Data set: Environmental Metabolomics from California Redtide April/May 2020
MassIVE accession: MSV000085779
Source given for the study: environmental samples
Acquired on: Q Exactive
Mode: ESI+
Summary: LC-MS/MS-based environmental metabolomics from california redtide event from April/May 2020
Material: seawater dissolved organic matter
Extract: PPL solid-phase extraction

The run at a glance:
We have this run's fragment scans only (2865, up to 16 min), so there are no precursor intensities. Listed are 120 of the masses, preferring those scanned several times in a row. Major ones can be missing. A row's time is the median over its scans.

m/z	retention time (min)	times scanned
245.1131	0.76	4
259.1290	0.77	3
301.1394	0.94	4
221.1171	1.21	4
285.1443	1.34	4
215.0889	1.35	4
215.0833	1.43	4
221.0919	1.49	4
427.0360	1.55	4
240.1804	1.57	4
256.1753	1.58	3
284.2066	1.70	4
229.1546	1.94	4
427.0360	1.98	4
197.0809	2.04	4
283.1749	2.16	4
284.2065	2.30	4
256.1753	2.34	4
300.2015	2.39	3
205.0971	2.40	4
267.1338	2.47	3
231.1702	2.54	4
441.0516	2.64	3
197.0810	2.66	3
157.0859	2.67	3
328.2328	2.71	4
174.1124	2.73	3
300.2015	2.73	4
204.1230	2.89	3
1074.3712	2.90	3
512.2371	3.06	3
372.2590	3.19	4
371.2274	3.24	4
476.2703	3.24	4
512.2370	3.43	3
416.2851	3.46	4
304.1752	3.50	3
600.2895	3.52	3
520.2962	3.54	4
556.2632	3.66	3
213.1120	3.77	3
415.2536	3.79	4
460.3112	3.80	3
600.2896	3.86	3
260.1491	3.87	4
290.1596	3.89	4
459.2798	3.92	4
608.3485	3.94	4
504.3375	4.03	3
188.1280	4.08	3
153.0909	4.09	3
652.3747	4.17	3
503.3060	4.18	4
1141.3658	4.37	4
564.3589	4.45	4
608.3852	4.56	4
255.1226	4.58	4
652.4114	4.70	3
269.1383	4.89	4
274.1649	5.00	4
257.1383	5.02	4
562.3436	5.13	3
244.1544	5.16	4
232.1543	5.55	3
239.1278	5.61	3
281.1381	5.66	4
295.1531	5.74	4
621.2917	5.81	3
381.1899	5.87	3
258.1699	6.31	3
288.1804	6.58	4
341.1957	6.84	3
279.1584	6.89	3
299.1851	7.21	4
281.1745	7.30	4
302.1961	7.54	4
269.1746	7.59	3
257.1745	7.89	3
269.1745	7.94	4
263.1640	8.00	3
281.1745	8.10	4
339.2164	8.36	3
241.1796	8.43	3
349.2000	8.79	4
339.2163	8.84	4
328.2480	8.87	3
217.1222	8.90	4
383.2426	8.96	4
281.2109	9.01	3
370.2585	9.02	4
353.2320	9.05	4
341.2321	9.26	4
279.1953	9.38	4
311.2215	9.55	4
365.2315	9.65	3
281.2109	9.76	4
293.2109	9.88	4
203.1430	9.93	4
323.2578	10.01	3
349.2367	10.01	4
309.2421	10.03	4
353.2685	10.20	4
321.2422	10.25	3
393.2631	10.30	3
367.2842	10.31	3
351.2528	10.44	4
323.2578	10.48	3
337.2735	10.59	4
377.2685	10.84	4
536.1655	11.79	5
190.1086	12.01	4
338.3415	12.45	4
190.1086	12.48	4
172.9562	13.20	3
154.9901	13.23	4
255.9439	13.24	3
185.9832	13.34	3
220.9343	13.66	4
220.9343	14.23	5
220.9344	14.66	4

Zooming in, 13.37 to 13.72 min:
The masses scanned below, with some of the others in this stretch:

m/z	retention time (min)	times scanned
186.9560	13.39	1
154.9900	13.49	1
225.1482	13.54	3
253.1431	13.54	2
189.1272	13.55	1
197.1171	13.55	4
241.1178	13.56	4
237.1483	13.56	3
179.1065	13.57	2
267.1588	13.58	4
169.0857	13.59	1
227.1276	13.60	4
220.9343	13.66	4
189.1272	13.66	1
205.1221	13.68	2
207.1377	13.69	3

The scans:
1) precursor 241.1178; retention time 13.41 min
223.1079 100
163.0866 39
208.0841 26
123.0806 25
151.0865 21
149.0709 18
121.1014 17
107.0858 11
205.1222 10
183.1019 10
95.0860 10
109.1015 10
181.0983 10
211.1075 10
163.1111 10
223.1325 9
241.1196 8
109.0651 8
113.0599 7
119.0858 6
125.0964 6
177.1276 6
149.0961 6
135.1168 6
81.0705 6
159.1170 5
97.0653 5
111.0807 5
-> C11H17N2O4+; most likely C11H16N2O4 as [M+H]+. No structure assigned.
Annotated peaks: 81.0705 = C6H9+; 95.0860 = C7H11+; 97.0653 = C6H9O+; 107.0858 = C8H11+; 109.0651 = C7H9O+; 109.1015 = C8H13+; 111.0807 = C7H11O+; 113.0599 = C6H9O2+; 119.0858 = C9H11+; 125.0964 = C8H13O+; 149.0709 = C8H9N2O+; 151.0865 = C8H11N2O+; 163.0866 = C9H11N2O+; 181.0983 = C9H13N2O2+; 183.1019 = C10H15O3+; 208.0841 = C10H12N2O3+•; 211.1075 = C10H15N2O3+; 223.1079 = C11H15N2O3+; 241.1196 = precursor

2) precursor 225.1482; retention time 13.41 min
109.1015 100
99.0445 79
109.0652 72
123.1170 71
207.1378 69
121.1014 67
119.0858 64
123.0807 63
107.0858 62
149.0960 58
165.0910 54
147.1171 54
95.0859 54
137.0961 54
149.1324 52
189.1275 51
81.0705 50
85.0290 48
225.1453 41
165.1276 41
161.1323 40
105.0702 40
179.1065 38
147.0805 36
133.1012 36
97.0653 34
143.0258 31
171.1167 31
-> C13H21O3+; most likely C13H20O3 as [M+H]+. No structure assigned.
Annotated peaks: 81.0705 = C6H9+; 85.0290 = C4H5O2+; 95.0859 = C7H11+; 97.0653 = C6H9O+; 99.0445 = C5H7O2+; 105.0702 = C8H9+; 107.0858 = C8H11+; 109.0652 = C7H9O+; 109.1015 = C8H13+; 119.0858 = C9H11+; 147.0805 = C10H11O+; 149.1324 = C11H17+; 161.1323 = C12H17+; 165.0910 = C10H13O2+; 165.1276 = C11H17O+; 171.1167 = C13H15+; 179.1065 = C11H15O2+; 189.1275 = C13H17O+; 207.1378 = C13H19O2+

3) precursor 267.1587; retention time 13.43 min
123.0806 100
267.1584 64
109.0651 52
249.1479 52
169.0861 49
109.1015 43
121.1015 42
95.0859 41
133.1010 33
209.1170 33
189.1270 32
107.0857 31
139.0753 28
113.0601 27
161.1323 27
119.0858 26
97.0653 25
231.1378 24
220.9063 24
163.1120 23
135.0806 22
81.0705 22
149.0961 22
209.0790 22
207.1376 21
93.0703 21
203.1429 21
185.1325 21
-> Ion formula C15H23O4+; adduct and structure open.
Annotated peaks: 81.0705 = C6H9+; 93.0703 = C7H9+; 95.0859 = C7H11+; 97.0653 = C6H9O+; 107.0857 = C8H11+; 109.0651 = C7H9O+; 109.1015 = C8H13+; 113.0601 = C6H9O2+; 119.0858 = C9H11+; 139.0753 = C8H11O2+; 161.1323 = C12H17+; 163.1120 = C11H15O+; 169.0861 = C9H13O3+; 185.1325 = C14H17+; 203.1429 = C14H19O+; 207.1376 = C13H19O2+; 209.1170 = C12H17O3+; 231.1378 = C15H19O2+; 267.1584 = precursor

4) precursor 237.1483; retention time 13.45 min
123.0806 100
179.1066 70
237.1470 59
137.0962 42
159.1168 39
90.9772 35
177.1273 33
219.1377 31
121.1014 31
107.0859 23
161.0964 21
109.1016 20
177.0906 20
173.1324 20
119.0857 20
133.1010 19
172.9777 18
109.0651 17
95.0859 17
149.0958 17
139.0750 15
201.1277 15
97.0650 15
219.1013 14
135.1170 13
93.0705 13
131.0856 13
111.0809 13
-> Mass differences fit H2O to 219.1377, 2 H2O to 201.1277, C2H4O2 to 177.1273, CH2O2 + H2O to 173.1324. Low-mass fragments fit 131.0856 C10H11+, 119.0857 C9H11+, 111.0809 C7H11O+, 109.1016 C8H13+, 109.0651 C7H9O+, 107.0859 C8H11+, 97.0650 C6H9O+, 95.0859 C7H11+, 93.0705 C7H9+.

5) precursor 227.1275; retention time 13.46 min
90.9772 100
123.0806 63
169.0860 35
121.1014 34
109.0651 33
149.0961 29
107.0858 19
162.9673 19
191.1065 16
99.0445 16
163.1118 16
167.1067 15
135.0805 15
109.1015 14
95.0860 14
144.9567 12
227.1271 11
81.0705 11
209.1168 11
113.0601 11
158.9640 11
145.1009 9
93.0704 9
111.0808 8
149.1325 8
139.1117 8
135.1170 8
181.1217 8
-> C12H19O4+; most likely C12H18O4 as [M+H]+. No structure assigned.
Annotated peaks: 81.0705 = C6H9+; 93.0704 = C7H9+; 95.0860 = C7H11+; 99.0445 = C5H7O2+; 107.0858 = C8H11+; 109.0651 = C7H9O+; 109.1015 = C8H13+; 111.0808 = C7H11O+; 113.0601 = C6H9O2+; 139.1117 = C9H15O+; 145.1009 = C11H13+; 149.1325 = C11H17+; 163.1118 = C11H15O+; 167.1067 = C10H15O2+; 169.0860 = C9H13O3+; 191.1065 = C12H15O2+; 227.1271 = precursor

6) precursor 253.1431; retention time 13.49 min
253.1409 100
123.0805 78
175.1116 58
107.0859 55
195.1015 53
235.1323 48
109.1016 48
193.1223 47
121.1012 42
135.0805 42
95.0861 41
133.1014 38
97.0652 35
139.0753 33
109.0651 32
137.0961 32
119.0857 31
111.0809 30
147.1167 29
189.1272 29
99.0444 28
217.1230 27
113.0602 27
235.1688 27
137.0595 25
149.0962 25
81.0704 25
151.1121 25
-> Mass differences fit H2O to 235.1323, C2H4O2 to 193.1223, CH2O2 + H2O to 189.1272, C6H10O4 to 107.0859. Low-mass fragments fit 151.1121 C10H15O+, 119.0857 C9H11+, 113.0602 C6H9O2+, 111.0809 C7H11O+, 109.1016 C8H13+, 109.0651 C7H9O+, 107.0859 C8H11+, 99.0444 C5H7O2+, 97.0652 C6H9O+, 95.0861 C7H11+, 81.0704 C6H9+.

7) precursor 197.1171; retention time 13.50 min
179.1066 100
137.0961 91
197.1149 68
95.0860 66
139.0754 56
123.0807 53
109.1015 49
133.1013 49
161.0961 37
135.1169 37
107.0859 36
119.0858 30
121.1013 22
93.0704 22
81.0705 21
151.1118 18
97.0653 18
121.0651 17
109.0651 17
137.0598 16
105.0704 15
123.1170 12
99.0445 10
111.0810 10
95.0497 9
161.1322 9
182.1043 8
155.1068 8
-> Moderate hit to Loliolide, CC1(C)CC(O)CC2(C)OC(=O)C=C12; C11H16O3 as [M+H]+. The formula is firmer than the structure.
Annotated peaks: 81.0705 = C6H9+; 93.0704 = C7H9+; 95.0497 = C6H7O+; 95.0860 = C7H11+; 99.0445 = C5H7O2+; 105.0704 = C8H9+; 107.0859 = C8H11+; 109.0651 = C7H9O+; 109.1015 = C8H13+; 119.0858 = C9H11+; 121.0651 = C8H9O+; 137.0598 = C8H9O2+; 151.1118 = C10H15O+; 161.0961 = C11H13O+; 179.1066 = C11H15O2+

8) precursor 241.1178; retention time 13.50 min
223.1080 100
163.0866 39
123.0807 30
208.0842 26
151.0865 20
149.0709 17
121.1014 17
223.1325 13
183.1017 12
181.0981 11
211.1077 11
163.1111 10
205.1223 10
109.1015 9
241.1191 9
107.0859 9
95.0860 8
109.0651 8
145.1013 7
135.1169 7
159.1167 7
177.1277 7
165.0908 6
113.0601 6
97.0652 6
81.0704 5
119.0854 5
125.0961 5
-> C11H17N2O4+; most likely C11H16N2O4 as [M+H]+. No structure assigned.
Annotated peaks: 81.0704 = C6H9+; 95.0860 = C7H11+; 97.0652 = C6H9O+; 107.0859 = C8H11+; 109.0651 = C7H9O+; 109.1015 = C8H13+; 113.0601 = C6H9O2+; 119.0854 = C9H11+; 125.0961 = C8H13O+; 149.0709 = C8H9N2O+; 151.0865 = C8H11N2O+; 163.0866 = C9H11N2O+; 181.0981 = C9H13N2O2+; 183.1017 = C10H15O3+; 208.0842 = C10H12N2O3+•; 211.1077 = C10H15N2O3+; 223.1080 = C11H15N2O3+; 241.1191 = precursor

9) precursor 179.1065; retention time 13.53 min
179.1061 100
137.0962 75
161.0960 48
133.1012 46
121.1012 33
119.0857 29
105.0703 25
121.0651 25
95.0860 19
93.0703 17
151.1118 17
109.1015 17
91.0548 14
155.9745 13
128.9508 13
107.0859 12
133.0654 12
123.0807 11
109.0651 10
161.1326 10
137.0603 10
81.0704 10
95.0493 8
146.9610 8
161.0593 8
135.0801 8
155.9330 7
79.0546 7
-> Ion formula C11H15O2+; adduct and structure open. Likely class: Organooxygen compounds.
Annotated peaks: 79.0546 = C6H7+; 81.0704 = C6H9+; 91.0548 = C7H7+; 93.0703 = C7H9+; 95.0493 = C6H7O+; 95.0860 = C7H11+; 105.0703 = C8H9+; 107.0859 = C8H11+; 109.0651 = C7H9O+; 109.1015 = C8H13+; 119.0857 = C9H11+; 121.0651 = C8H9O+; 133.0654 = C9H9O+; 137.0603 = C8H9O2+; 151.1118 = C10H15O+; 161.0960 = C11H13O+; 179.1061 = precursor

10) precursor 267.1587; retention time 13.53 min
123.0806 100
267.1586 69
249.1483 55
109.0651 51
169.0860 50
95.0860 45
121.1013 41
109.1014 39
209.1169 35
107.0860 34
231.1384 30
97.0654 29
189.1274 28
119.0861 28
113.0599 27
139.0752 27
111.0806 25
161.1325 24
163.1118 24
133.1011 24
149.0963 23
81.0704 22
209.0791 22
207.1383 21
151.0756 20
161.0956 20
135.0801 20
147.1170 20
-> Ion formula C15H23O4+; adduct and structure open.
Annotated peaks: 81.0704 = C6H9+; 95.0860 = C7H11+; 97.0654 = C6H9O+; 107.0860 = C8H11+; 109.0651 = C7H9O+; 109.1014 = C8H13+; 111.0806 = C7H11O+; 113.0599 = C6H9O2+; 119.0861 = C9H11+; 139.0752 = C8H11O2+; 151.0756 = C9H11O2+; 161.0956 = C11H13O+; 161.1325 = C12H17+; 163.1118 = C11H15O+; 169.0860 = C9H13O3+; 189.1274 = C13H17O+; 207.1383 = C13H19O2+; 209.1169 = C12H17O3+; 231.1384 = C15H19O2+; 267.1586 = precursor

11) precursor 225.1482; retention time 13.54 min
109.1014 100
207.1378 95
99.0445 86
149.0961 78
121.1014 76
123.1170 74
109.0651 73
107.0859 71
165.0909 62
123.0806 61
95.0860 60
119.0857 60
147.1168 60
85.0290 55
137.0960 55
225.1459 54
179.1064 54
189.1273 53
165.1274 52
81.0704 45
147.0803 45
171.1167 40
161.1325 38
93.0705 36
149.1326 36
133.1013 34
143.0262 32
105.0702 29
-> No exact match. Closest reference: 7-methylidene-10-oxo-4-propan-2-ylundec-5-enoic acid, C=C(C=CC(CCC(=O)O)C(C)C)CCC(C)=O ([M+H]+ 253.1798), shifted by -28.0313 (-C2H4). That gives C13H20O3 ([M+H]+). The scaffold is a hypothesis.
Annotated peaks: 81.0704 = C6H9+; 93.0705 = C7H9+; 95.0860 = C7H11+; 99.0445 = C5H7O2+; 105.0702 = C8H9+; 107.0859 = C8H11+; 109.0651 = C7H9O+; 109.1014 = C8H13+; 119.0857 = C9H11+; 147.0803 = C10H11O+; 149.1326 = C11H17+; 161.1325 = C12H17+; 165.0909 = C10H13O2+; 165.1274 = C11H17O+; 171.1167 = C13H15+; 179.1064 = C11H15O2+; 189.1273 = C13H17O+; 207.1378 = C13H19O2+

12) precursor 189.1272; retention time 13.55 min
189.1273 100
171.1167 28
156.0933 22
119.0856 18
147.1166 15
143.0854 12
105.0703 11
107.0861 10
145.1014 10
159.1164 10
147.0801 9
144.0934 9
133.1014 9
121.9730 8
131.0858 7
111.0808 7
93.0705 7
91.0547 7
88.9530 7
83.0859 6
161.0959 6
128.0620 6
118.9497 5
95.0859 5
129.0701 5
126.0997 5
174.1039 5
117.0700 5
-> Ion formula C13H17O+; adduct and structure open.
Annotated peaks: 83.0859 = C6H11+; 91.0547 = C7H7+; 93.0705 = C7H9+; 95.0859 = C7H11+; 105.0703 = C8H9+; 107.0861 = C8H11+; 111.0808 = C7H11O+; 117.0700 = C9H9+; 119.0856 = C9H11+; 128.0620 = C10H8+•; 129.0701 = C10H9+; 131.0858 = C10H11+; 143.0854 = C11H11+; 144.0934 = C11H12+•; 145.1014 = C11H13+; 147.0801 = C10H11O+; 156.0933 = C12H12+•; 159.1164 = C12H15+; 161.0959 = C11H13O+; 171.1167 = C13H15+; 174.1039 = C12H14O+•; 189.1273 = precursor

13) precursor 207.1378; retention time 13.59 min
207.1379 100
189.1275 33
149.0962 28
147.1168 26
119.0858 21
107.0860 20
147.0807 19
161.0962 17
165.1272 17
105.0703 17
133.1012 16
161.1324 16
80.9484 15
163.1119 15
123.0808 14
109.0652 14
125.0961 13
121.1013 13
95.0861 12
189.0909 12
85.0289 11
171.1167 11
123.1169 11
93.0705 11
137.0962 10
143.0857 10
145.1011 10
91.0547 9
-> Ion formula C13H19O2+; adduct and structure open.
Annotated peaks: 85.0289 = C4H5O2+; 91.0547 = C7H7+; 93.0705 = C7H9+; 95.0861 = C7H11+; 105.0703 = C8H9+; 107.0860 = C8H11+; 109.0652 = C7H9O+; 119.0858 = C9H11+; 125.0961 = C8H13O+; 143.0857 = C11H11+; 145.1011 = C11H13+; 147.0807 = C10H11O+; 161.0962 = C11H13O+; 161.1324 = C12H17+; 163.1119 = C11H15O+; 165.1272 = C11H17O+; 171.1167 = C13H15+; 189.1275 = C13H17O+; 207.1379 = precursor

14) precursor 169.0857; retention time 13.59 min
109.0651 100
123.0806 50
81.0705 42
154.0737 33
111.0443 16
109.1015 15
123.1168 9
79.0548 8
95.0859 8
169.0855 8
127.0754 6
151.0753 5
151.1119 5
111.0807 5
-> Ion formula C9H13O3+; adduct and structure open.
Annotated peaks: 79.0548 = C6H7+; 81.0705 = C6H9+; 95.0859 = C7H11+; 109.0651 = C7H9O+; 111.0443 = C6H7O2+; 111.0807 = C7H11O+; 127.0754 = C7H11O2+; 151.0753 = C9H11O2+; 169.0855 = precursor

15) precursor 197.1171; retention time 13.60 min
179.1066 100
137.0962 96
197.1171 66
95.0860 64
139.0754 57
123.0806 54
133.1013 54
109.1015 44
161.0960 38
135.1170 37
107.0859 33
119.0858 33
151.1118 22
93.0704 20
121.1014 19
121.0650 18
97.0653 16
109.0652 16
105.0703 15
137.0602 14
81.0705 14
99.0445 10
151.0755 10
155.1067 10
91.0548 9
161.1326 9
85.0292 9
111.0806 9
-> C11H17O3+; most likely C11H16O3 as [M+H]+. No structure assigned.
Structure candidates for C11H16O3 [M+H]+, most likely first: 0.17 Loliolide, CC1(C)CC(O)CC2(C)OC(=O)C=C12; 0.83 none of these
Annotated peaks: 81.0705 = C6H9+; 85.0292 = C4H5O2+; 91.0548 = C7H7+; 93.0704 = C7H9+; 95.0860 = C7H11+; 97.0653 = C6H9O+; 99.0445 = C5H7O2+; 105.0703 = C8H9+; 107.0859 = C8H11+; 109.0652 = C7H9O+; 109.1015 = C8H13+; 111.0806 = C7H11O+; 119.0858 = C9H11+; 121.0650 = C8H9O+; 137.0602 = C8H9O2+; 139.0754 = C8H11O2+; 151.0755 = C9H11O2+; 151.1118 = C10H15O+; 155.1067 = C9H15O2+; 161.0960 = C11H13O+; 179.1066 = C11H15O2+; 197.1171 = precursor

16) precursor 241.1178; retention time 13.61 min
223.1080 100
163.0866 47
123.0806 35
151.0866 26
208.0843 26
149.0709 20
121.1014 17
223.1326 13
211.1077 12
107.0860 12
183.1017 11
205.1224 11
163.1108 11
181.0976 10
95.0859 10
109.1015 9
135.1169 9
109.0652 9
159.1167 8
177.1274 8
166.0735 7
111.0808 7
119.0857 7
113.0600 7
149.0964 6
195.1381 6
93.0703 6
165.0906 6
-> C11H17N2O4+; most likely C11H16N2O4 as [M+H]+. No structure assigned.
Annotated peaks: 93.0703 = C7H9+; 95.0859 = C7H11+; 107.0860 = C8H11+; 109.0652 = C7H9O+; 109.1015 = C8H13+; 111.0808 = C7H11O+; 113.0600 = C6H9O2+; 119.0857 = C9H11+; 149.0709 = C8H9N2O+; 151.0866 = C8H11N2O+; 163.0866 = C9H11N2O+; 181.0976 = C9H13N2O2+; 183.1017 = C10H15O3+; 208.0843 = C10H12N2O3+•; 211.1077 = C10H15N2O3+; 223.1080 = C11H15N2O3+

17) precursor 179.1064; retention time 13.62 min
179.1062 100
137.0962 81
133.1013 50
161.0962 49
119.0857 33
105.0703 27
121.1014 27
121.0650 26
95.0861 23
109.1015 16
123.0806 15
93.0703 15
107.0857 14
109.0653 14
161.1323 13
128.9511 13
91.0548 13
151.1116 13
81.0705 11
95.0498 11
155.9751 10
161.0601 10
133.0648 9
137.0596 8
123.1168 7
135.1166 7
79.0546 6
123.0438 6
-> Ion formula C11H15O2+; adduct and structure open. Likely class: Organooxygen compounds.
Annotated peaks: 79.0546 = C6H7+; 81.0705 = C6H9+; 91.0548 = C7H7+; 93.0703 = C7H9+; 95.0498 = C6H7O+; 95.0861 = C7H11+; 105.0703 = C8H9+; 107.0857 = C8H11+; 109.0653 = C7H9O+; 109.1015 = C8H13+; 119.0857 = C9H11+; 121.0650 = C8H9O+; 123.0438 = C7H7O2+; 133.0648 = C9H9O+; 137.0596 = C8H9O2+; 151.1116 = C10H15O+; 161.0962 = C11H13O+; 179.1062 = precursor

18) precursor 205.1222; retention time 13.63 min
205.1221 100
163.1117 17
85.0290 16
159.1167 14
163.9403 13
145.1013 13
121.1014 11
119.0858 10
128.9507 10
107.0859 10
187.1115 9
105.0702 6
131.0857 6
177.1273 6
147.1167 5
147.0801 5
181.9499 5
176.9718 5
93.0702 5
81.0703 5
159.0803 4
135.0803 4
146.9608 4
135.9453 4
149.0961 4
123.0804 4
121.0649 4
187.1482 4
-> Ion formula C13H17O2+; adduct and structure open.
Annotated peaks: 81.0703 = C6H9+; 85.0290 = C4H5O2+; 93.0702 = C7H9+; 105.0702 = C8H9+; 107.0859 = C8H11+; 119.0858 = C9H11+; 121.0649 = C8H9O+; 131.0857 = C10H11+; 145.1013 = C11H13+; 147.0801 = C10H11O+; 159.0803 = C11H11O+; 159.1167 = C12H15+; 163.1117 = C11H15O+; 177.1273 = C12H17O+; 187.1115 = C13H15O+; 205.1221 = precursor

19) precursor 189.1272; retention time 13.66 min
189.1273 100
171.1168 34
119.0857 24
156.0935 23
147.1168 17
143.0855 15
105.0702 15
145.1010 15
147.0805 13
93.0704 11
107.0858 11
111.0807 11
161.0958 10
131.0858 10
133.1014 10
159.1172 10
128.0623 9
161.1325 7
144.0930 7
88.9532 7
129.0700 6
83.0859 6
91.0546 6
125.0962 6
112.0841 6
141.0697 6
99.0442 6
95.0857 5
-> Ion formula C13H17O+; adduct and structure open.
Annotated peaks: 83.0859 = C6H11+; 91.0546 = C7H7+; 93.0704 = C7H9+; 95.0857 = C7H11+; 105.0702 = C8H9+; 107.0858 = C8H11+; 111.0807 = C7H11O+; 119.0857 = C9H11+; 125.0962 = C8H13O+; 128.0623 = C10H8+•; 129.0700 = C10H9+; 131.0858 = C10H11+; 141.0697 = C11H9+; 143.0855 = C11H11+; 144.0930 = C11H12+•; 145.1010 = C11H13+; 147.0805 = C10H11O+; 156.0935 = C12H12+•; 159.1172 = C12H15+; 161.0958 = C11H13O+; 161.1325 = C12H17+; 171.1168 = C13H15+; 189.1273 = precursor

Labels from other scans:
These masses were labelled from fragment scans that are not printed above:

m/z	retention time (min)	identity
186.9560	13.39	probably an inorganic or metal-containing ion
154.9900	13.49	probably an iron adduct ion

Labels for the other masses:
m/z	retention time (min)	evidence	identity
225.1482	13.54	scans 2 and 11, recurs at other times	probably C13H20O3 [M+H]+ (perhaps background, or a peak's tail)
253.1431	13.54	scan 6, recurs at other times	unlabelled (perhaps background, or a peak's tail)
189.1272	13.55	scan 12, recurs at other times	C13H17O+ (perhaps background, or a peak's tail)
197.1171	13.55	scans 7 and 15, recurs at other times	tentatively Loliolide or an isomer, C11H16O3 [M+H]+ (perhaps background, or a peak's tail)
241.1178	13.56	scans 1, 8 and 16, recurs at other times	probably C11H16N2O4 [M+H]+ (perhaps background, or a peak's tail)
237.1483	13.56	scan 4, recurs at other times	unlabelled (perhaps background, or a peak's tail)
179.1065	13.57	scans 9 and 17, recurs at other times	C11H15O2+ (perhaps background, or a peak's tail)
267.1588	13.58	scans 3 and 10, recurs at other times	C15H23O4+ (perhaps background, or a peak's tail)
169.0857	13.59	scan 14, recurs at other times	C9H13O3+ (perhaps background, or a peak's tail)
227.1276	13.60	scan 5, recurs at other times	probably C12H18O4 [M+H]+ (perhaps background, or a peak's tail)
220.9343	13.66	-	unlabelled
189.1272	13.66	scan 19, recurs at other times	C13H17O+ (perhaps background, or a peak's tail)
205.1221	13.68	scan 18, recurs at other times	C13H17O2+ (perhaps background, or a peak's tail)
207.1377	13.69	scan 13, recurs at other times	C13H19O2+ (perhaps background, or a peak's tail)